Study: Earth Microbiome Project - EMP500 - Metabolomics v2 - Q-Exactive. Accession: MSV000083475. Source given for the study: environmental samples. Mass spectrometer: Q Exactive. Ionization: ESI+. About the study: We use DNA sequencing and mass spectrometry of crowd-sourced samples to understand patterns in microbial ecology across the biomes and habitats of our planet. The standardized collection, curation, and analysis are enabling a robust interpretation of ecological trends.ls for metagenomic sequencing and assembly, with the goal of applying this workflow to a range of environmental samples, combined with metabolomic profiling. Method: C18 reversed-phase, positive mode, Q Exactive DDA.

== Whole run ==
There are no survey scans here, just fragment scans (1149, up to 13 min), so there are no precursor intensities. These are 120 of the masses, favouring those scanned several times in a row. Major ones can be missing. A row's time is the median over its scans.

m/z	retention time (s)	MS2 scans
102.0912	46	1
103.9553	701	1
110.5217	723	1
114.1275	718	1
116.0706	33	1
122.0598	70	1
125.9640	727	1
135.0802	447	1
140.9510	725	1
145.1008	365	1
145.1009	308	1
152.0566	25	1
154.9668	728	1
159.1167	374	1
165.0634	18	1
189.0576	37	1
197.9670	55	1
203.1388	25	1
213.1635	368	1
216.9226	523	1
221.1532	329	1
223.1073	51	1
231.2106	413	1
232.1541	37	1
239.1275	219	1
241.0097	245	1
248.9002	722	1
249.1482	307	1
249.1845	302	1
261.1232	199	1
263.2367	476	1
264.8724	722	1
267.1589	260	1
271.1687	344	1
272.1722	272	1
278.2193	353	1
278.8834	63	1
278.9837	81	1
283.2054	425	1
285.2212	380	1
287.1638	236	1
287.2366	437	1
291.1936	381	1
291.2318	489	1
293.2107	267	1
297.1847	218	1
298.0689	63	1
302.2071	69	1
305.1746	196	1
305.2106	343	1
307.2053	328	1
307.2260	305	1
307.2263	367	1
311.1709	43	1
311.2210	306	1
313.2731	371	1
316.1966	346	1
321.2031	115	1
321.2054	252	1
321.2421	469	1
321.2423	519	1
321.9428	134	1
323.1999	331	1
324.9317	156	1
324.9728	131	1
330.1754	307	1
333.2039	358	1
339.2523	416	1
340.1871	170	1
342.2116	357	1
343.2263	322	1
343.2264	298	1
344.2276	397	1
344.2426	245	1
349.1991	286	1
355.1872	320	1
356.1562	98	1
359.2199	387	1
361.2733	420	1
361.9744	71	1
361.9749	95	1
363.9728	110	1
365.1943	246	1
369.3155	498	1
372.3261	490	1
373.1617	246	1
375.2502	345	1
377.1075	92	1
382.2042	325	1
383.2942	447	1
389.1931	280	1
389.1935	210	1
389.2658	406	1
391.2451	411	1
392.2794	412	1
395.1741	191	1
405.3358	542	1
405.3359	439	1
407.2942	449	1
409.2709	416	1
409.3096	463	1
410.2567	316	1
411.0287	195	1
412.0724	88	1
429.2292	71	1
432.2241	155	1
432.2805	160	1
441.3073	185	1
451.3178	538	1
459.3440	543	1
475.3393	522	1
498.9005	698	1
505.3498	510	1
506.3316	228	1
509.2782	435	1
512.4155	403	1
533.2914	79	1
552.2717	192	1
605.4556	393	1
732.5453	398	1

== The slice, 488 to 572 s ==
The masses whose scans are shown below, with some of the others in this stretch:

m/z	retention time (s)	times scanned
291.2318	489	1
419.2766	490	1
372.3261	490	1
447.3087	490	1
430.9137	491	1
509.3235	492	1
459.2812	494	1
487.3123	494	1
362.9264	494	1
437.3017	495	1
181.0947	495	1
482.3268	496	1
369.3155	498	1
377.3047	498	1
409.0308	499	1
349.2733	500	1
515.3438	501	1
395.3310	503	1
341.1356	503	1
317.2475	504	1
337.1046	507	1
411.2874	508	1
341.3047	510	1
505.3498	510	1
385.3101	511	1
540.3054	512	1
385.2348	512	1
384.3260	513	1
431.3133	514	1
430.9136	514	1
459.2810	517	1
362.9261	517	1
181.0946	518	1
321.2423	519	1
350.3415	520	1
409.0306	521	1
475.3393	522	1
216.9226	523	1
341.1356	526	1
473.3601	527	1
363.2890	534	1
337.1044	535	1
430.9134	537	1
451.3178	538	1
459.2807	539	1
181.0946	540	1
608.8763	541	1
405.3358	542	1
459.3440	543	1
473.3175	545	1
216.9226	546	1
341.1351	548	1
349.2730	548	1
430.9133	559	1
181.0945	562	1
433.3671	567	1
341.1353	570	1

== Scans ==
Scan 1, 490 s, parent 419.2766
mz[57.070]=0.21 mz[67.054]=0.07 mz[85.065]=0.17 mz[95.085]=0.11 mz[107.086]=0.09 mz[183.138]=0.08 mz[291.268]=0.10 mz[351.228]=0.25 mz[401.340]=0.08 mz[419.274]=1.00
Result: Ion formula probably C23H40NaO5+. This scan alone may not settle the call.
Assigned peaks:
- 57.070 = C4H9+
- 67.054 = C5H7+
- 85.065 = C5H9O+
- 95.085 = C7H11+
- 107.086 = C8H11+
- 183.138 = C11H19O2+
- 291.268 = C20H35O+
- 419.274 = precursor

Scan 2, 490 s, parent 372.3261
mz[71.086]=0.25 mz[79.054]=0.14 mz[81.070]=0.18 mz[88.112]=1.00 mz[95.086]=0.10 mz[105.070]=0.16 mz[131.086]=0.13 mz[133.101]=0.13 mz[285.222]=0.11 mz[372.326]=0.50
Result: Ion formula C25H42NO+; adduct and structure open. Likely class: Fatty Acyls.
Structure candidates, most likely first:
- amylamine-C20:5, CCC=CCC=CCC=CCC=CCC=CCCCC(=O)NCCCCC as [M+H]+ 0.07
- CCCCCNC(=O)CCCC=CCC=CCC=CC=CC(O)CCCCC as [M+H-H2O]+ (in silico) 0.06
- other 0.87
Assigned peaks:
- 71.086 = C5H11+
- 79.054 = C6H7+
- 81.070 = C6H9+
- 88.112 = C5H14N+
- 95.086 = C7H11+
- 105.070 = C8H9+
- 131.086 = C10H11+
- 133.101 = C10H13+
- 285.222 = C20H29O+
- 372.326 = precursor

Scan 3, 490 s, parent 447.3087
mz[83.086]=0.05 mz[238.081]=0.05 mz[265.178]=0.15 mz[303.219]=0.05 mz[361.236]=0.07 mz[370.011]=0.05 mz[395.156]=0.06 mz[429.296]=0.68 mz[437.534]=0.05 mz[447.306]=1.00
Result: Likely formula C25H44O5 ([M+Na]+, ion C25H44NaO5+).
Structure candidates for C25H44O5 [M+Na]+, most likely first:
- COC(C(C)O)C(C)C1OC1(C)CC(C)C=CC=C(C)C1OC(CCO)CCC1C 0.16
- C=C1CCCC(C)(C)C1(O)CCC(C)CCCC1(C)CCC(C(C)C(=O)OC)OO1 (in silico) 0.03
- other 0.81
Assigned peaks:
- 83.086 = C6H11+
- 429.296 = C25H42NaO4+
- 447.306 = precursor

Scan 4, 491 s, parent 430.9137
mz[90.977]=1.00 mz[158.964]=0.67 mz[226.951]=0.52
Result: Reads as salt cluster ion.

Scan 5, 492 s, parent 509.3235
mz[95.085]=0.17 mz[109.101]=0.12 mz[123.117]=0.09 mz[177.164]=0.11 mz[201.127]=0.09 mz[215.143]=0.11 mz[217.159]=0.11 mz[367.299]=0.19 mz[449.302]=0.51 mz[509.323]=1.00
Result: Likely formula C30H46O5 ([M+Na]+, ion C30H46NaO5+).
Assigned peaks:
- 95.085 = C7H11+
- 109.101 = C8H13+
- 123.117 = C9H15+
- 177.164 = C13H21+
- 201.127 = C14H17O+
- 215.143 = C15H19O+
- 217.159 = C15H21O+
- 367.299 = C26H39O+
- 449.302 = C28H42NaO3+
- 509.323 = precursor

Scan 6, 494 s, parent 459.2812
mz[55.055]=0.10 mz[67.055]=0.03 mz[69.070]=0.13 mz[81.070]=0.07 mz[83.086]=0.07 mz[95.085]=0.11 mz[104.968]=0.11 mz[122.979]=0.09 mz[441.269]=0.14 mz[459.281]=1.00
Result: Low-mass fragments fit 95.085 C7H11+, 83.086 C6H11+, 81.070 C6H9+, 69.070 C5H9+, 67.055 C5H7+, 55.055 C4H7+. Formula: undetermined. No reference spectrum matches.

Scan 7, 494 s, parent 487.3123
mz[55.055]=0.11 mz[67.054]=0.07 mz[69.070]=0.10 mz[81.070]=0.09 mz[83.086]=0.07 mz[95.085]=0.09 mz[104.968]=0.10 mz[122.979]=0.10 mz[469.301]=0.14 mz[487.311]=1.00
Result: Losses from the precursor: H2O to 469.301. Low-mass fragments fit 95.085 C7H11+, 83.086 C6H11+, 81.070 C6H9+, 69.070 C5H9+, 67.054 C5H7+, 55.055 C4H7+. Formula: undetermined. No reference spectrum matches.

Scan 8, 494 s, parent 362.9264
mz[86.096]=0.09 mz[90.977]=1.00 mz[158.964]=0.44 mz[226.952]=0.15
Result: Reads as salt cluster ion.

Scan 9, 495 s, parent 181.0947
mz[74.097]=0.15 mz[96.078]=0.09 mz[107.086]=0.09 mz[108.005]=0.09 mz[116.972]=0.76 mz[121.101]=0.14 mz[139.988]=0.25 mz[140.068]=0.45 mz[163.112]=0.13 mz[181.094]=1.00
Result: Ion formula probably C7H14N2NaO2+.

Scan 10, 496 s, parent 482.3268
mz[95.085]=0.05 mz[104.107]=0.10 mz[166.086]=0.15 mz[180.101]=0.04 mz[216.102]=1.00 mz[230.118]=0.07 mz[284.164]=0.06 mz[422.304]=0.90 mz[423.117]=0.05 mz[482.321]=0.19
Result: Low-mass fragments fit 104.107 C5H14NO+, 95.085 C7H11+. Candidate ion formulas, none certain: C30H44NO4+ 0.50. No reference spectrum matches.

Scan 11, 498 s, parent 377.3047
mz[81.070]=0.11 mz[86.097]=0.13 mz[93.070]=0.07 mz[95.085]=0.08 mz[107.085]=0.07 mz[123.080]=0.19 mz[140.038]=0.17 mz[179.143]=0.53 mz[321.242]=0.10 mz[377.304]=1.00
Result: Losses from the precursor: C4H8 to 321.242. Low-mass fragments fit 123.080 C8H11O+, 107.085 C8H11+, 95.085 C7H11+, 93.070 C7H9+, 86.097 C5H12N+, 81.070 C6H9+. Often a marker: 86.097 (leucine or isoleucine immonium); isomers are possible. Formula: undetermined. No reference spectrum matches.

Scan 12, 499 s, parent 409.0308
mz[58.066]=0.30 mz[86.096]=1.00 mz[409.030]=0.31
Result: Low-mass fragments fit 86.096 C5H12N+, 58.066 C3H8N+. Often a marker: 86.096 (leucine or isoleucine immonium); isomers are possible. Candidate ion formulas, none certain: C11H15N4O9P2+ 0.29. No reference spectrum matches.

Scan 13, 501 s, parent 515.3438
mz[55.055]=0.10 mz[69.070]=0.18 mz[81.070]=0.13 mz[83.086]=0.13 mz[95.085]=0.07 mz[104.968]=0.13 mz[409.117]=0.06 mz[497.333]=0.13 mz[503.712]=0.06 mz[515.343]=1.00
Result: Losses from the precursor: H2O to 497.333. Low-mass fragments fit 95.085 C7H11+, 83.086 C6H11+, 81.070 C6H9+, 69.070 C5H9+, 55.055 C4H7+. Formula: undetermined. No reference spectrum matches.

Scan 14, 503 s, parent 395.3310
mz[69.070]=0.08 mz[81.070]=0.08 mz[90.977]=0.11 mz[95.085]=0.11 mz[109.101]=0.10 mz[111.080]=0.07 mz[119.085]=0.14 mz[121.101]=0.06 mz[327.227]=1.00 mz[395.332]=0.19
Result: Ion formula C28H43O+; adduct and structure open. This scan alone may not settle the call. Much of the strong signal is not assigned to this ion.

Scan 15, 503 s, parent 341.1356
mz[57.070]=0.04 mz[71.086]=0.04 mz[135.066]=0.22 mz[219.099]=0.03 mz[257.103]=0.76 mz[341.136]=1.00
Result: Likely formula C16H16N6O3 ([M+H]+, ion C16H17N6O3+).
Structure candidates for C16H16N6O3 [M+H]+, most likely first:
- clathridimine, CN1C(=N)NC(=Nc2nc(Cc3ccc4c(c3)OCO4)cn2C)C1=O 0.13
- Cc1noc(CNc2ncc(Cc3ccc4c(c3)OCO4)c(N)n2)n1 (in silico) 0.05
- other 0.82
Assigned peaks:
- 57.070 = C4H9+
- 71.086 = C5H11+
- 135.066 = C6H7N4+
- 219.099 = C9H11N6O+
- 257.103 = C13H13N4O2+
- 341.136 = precursor

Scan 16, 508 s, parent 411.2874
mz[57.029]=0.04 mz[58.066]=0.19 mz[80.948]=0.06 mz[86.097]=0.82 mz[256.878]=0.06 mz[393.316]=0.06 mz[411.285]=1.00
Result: Low-mass fragments fit 86.097 C5H12N+, 58.066 C3H8N+. Often a marker: 86.097 (leucine or isoleucine immonium); isomers are possible. Candidate ion formulas, none certain: C19H43N2O5S+ 0.15. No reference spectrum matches.

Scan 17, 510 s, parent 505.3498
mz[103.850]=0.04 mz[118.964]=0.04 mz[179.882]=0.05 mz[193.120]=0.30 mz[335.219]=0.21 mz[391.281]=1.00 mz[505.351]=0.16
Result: Candidate ion formulas, none certain: C28H50NaO6+ 0.24. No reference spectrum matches.

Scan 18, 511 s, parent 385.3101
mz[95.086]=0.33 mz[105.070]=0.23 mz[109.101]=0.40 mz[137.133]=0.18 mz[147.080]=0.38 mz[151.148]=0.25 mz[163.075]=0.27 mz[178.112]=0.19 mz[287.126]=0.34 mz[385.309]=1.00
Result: Ion formula C26H41O2+; adduct and structure open. This scan alone may not settle the call.
Assigned peaks:
- 95.086 = C7H11+
- 105.070 = C8H9+
- 109.101 = C8H13+
- 137.133 = C10H17+
- 147.080 = C10H11O+
- 151.148 = C11H19+
- 163.075 = C10H11O2+
- 385.309 = precursor

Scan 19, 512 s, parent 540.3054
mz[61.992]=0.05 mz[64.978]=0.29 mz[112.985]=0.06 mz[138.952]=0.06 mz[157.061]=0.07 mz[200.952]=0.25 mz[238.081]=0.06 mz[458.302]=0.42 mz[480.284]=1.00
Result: Losses from the precursor: C2H4O2 to 480.284. Low-mass fragments fit 157.061 C6H9N2O3+. Formula: undetermined. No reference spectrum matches.

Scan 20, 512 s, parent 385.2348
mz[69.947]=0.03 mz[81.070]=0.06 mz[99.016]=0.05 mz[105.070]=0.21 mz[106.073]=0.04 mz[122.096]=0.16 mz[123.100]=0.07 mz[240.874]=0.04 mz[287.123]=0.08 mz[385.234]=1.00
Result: Ion formula probably C22H34NaO4+. This scan alone may not settle the call.

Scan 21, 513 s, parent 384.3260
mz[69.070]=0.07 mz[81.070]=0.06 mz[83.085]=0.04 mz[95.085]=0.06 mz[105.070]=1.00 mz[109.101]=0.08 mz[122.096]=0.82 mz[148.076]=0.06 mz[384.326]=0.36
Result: Likely formula C26H41NO ([M+H]+, ion C26H42NO+). Likely class: Fatty Acyls.
Assigned peaks:
- 69.070 = C5H9+
- 81.070 = C6H9+
- 83.085 = C6H11+
- 95.085 = C7H11+
- 105.070 = C8H9+
- 109.101 = C8H13+
- 122.096 = C8H12N+
- 148.076 = C9H10NO+
- 384.326 = precursor

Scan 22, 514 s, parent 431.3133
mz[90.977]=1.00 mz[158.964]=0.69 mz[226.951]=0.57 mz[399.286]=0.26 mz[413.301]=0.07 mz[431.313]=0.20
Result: Ion formula C25H44NaO4+; adduct and structure open. Another ion of the same compound would help confirm this. Much of the strong signal is not assigned to this ion.

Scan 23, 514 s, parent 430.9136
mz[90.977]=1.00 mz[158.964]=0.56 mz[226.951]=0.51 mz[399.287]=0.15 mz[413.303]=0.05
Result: Reads as salt cluster ion.

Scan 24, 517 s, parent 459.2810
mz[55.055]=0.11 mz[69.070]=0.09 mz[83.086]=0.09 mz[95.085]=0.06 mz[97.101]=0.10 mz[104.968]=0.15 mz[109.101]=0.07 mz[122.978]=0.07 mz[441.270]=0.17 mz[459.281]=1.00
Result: Losses from the precursor: H2O to 441.270. Low-mass fragments fit 109.101 C8H13+, 97.101 C7H13+, 95.085 C7H11+, 83.086 C6H11+, 69.070 C5H9+, 55.055 C4H7+. Formula: undetermined. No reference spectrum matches.

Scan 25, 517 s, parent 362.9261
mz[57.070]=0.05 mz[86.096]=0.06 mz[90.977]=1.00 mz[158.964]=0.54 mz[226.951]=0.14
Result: Reads as salt cluster ion.

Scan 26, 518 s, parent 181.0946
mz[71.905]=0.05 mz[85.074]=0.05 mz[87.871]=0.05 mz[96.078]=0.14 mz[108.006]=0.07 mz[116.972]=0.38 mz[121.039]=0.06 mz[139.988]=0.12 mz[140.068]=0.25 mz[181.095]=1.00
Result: Ion formula probably C7H14N2NaO2+.

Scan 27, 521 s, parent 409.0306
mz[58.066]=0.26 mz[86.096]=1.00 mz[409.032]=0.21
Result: Low-mass fragments fit 86.096 C5H12N+, 58.066 C3H8N+. Often a marker: 86.096 (leucine or isoleucine immonium); isomers are possible. Candidate ion formulas, none certain: C13H15Cl2N4O7+ 0.20. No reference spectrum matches.

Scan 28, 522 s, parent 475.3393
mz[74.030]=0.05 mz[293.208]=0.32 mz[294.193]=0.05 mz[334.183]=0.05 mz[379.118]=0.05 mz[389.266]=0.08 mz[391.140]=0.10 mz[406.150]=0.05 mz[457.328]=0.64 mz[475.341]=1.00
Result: Losses from the precursor: H2O to 457.328. Formula: undetermined. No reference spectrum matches.

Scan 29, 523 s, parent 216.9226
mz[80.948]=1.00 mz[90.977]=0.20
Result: Reads as inorganic or metal-containing ion.

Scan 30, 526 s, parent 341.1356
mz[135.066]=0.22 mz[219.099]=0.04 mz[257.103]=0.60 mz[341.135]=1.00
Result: Likely formula C16H16N6O3 ([M+H]+, ion C16H17N6O3+).
Structure candidates for C16H16N6O3 [M+H]+, most likely first:
- clathridimine, CN1C(=N)NC(=Nc2nc(Cc3ccc4c(c3)OCO4)cn2C)C1=O 0.13
- Cc1noc(CNc2ncc(Cc3ccc4c(c3)OCO4)c(N)n2)n1 (in silico) 0.05
- other 0.82
Assigned peaks:
- 135.066 = C6H7N4+
- 219.099 = C9H11N6O+
- 257.103 = C13H13N4O2+
- 341.135 = precursor

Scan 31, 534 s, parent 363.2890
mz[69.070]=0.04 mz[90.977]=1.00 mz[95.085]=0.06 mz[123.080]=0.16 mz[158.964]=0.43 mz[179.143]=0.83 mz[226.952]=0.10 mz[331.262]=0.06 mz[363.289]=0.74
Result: Ion formula C23H39O3+; adduct and structure open. This scan alone may not settle the call.

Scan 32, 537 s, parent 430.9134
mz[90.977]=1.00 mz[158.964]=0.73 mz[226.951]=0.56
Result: Reads as salt cluster ion.

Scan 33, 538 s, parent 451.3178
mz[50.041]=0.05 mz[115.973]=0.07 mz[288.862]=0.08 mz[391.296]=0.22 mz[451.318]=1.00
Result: Likely formula C28H44O3 ([M+Na]+, ion C28H44NaO3+). Another ion of the same compound would help confirm this.
Assigned peaks:
- 391.296 = C26H40NaO+
- 451.318 = precursor

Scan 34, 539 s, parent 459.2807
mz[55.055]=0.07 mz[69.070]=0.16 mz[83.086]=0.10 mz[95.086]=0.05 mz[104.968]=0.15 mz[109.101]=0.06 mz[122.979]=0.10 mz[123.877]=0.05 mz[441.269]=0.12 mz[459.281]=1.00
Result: Losses from the precursor: H2O to 441.269. Low-mass fragments fit 109.101 C8H13+, 95.086 C7H11+, 83.086 C6H11+, 69.070 C5H9+. Formula: undetermined. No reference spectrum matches.

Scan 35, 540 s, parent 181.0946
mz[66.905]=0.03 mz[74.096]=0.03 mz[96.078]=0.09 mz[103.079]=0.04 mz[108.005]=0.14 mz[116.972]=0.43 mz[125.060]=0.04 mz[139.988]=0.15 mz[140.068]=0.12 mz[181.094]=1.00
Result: Ion formula probably C7H14N2NaO2+.

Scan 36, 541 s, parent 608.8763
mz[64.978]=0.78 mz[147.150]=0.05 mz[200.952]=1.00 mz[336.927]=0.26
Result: Reads as inorganic or metal-containing ion.

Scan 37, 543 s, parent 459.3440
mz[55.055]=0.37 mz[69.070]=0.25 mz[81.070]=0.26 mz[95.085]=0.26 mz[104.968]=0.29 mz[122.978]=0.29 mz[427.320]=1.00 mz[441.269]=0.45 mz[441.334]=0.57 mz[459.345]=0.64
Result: Losses from the precursor: H2O to 441.334. Low-mass fragments fit 95.085 C7H11+, 81.070 C6H9+, 69.070 C5H9+, 55.055 C4H7+. Formula: undetermined. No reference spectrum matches.

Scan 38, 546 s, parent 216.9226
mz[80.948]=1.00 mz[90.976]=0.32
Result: Reads as inorganic or metal-containing ion.

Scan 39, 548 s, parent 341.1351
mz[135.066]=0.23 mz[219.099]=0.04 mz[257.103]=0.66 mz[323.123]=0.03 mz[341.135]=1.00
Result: Likely formula C16H16N6O3 ([M+H]+, ion C16H17N6O3+).
Structure candidates for C16H16N6O3 [M+H]+, most likely first:
- clathridimine, CN1C(=N)NC(=Nc2nc(Cc3ccc4c(c3)OCO4)cn2C)C1=O 0.13
- Cc1noc(CNc2ncc(Cc3ccc4c(c3)OCO4)c(N)n2)n1 (in silico) 0.05
- other 0.82
Assigned peaks:
- 135.066 = C6H7N4+
- 219.099 = C9H11N6O+
- 257.103 = C13H13N4O2+
- 341.135 = precursor

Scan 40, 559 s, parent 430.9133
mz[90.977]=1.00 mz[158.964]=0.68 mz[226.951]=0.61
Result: Reads as salt cluster ion.

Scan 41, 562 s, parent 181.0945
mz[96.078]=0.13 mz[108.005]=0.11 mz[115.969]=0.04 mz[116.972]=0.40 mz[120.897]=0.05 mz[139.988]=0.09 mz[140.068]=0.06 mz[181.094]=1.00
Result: Ion formula probably C7H14N2NaO2+.

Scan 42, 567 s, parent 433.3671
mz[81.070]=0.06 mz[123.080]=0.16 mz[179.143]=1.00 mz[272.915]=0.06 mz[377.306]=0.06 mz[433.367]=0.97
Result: Ion formula probably C28H49O3+.
Assigned peaks:
- 81.070 = C6H9+
- 123.080 = C8H11O+
- 179.143 = C12H19O+
- 433.367 = precursor

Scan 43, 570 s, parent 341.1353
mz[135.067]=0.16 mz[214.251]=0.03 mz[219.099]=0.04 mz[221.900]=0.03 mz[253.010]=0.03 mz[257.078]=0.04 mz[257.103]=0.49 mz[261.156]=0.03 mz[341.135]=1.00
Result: Likely formula C16H16N6O3 ([M+H]+, ion C16H17N6O3+).
Structure candidates for C16H16N6O3 [M+H]+, most likely first:
- clathridimine, CN1C(=N)NC(=Nc2nc(Cc3ccc4c(c3)OCO4)cn2C)C1=O 0.13
- Cc1noc(CNc2ncc(Cc3ccc4c(c3)OCO4)c(N)n2)n1 (in silico) 0.05
- other 0.82
Assigned peaks:
- 135.067 = C6H7N4+
- 219.099 = C9H11N6O+
- 257.078 = C11H9N6O2+
- 257.103 = C13H13N4O2+
- 341.135 = precursor

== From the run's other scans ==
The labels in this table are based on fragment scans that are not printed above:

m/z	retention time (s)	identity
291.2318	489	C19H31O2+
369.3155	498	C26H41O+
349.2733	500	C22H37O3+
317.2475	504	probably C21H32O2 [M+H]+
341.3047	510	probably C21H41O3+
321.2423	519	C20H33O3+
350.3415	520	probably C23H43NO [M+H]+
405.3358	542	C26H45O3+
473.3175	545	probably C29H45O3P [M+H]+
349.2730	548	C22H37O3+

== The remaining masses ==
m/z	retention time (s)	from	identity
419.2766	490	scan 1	tentatively C23H40NaO5+
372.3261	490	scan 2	C25H42NO+
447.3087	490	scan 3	probably C25H44O5 [M+Na]+
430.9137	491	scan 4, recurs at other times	probably a salt cluster ion (perhaps background, or a peak's tail)
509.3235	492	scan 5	probably C30H46O5 [M+Na]+
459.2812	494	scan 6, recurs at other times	unknown (perhaps background, or a peak's tail)
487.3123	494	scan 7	unknown
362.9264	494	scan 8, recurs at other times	probably a salt cluster ion (perhaps background, or a peak's tail)
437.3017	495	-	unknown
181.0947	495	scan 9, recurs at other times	tentatively C7H14N2NaO2+ (perhaps background, or a peak's tail)
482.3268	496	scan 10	unknown
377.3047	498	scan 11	unknown
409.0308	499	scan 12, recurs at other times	unknown (perhaps background, or a peak's tail)
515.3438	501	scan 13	unknown
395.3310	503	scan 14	probably C28H43O+ (the spectrum may be mixed)
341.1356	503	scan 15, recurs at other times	probably C16H16N6O3 [M+H]+ (perhaps background, or a peak's tail)
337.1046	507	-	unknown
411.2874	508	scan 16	unknown
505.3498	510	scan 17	unknown
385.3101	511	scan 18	probably C26H41O2+
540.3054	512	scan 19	unknown
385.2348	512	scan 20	tentatively C22H34NaO4+
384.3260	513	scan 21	probably C26H41NO [M+H]+
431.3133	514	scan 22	probably C25H44NaO4+ (the spectrum may be mixed)
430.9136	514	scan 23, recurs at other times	probably a salt cluster ion (perhaps background, or a peak's tail)
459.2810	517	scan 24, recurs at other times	unknown (perhaps background, or a peak's tail)
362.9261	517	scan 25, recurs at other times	probably a salt cluster ion (perhaps background, or a peak's tail)
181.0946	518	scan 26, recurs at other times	tentatively C7H14N2NaO2+ (perhaps background, or a peak's tail)
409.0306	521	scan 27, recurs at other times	unknown (perhaps background, or a peak's tail)
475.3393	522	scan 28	unknown
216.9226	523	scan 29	probably an inorganic or metal-containing ion
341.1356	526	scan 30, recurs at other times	probably C16H16N6O3 [M+H]+ (perhaps background, or a peak's tail)
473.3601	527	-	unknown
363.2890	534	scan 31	probably C23H39O3+
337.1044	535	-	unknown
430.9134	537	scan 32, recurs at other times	probably a salt cluster ion (perhaps background, or a peak's tail)
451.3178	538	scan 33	probably C28H44O3 [M+Na]+
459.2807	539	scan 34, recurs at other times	unknown (perhaps background, or a peak's tail)
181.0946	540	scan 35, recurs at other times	tentatively C7H14N2NaO2+ (perhaps background, or a peak's tail)
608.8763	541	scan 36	probably an inorganic or metal-containing ion
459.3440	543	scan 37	unknown
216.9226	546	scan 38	probably an inorganic or metal-containing ion
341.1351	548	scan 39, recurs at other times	probably C16H16N6O3 [M+H]+ (perhaps background, or a peak's tail)
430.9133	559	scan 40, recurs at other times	probably a salt cluster ion (perhaps background, or a peak's tail)
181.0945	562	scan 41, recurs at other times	tentatively C7H14N2NaO2+ (perhaps background, or a peak's tail)
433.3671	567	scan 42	tentatively C28H49O3+
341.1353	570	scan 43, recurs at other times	probably C16H16N6O3 [M+H]+ (perhaps background, or a peak's tail)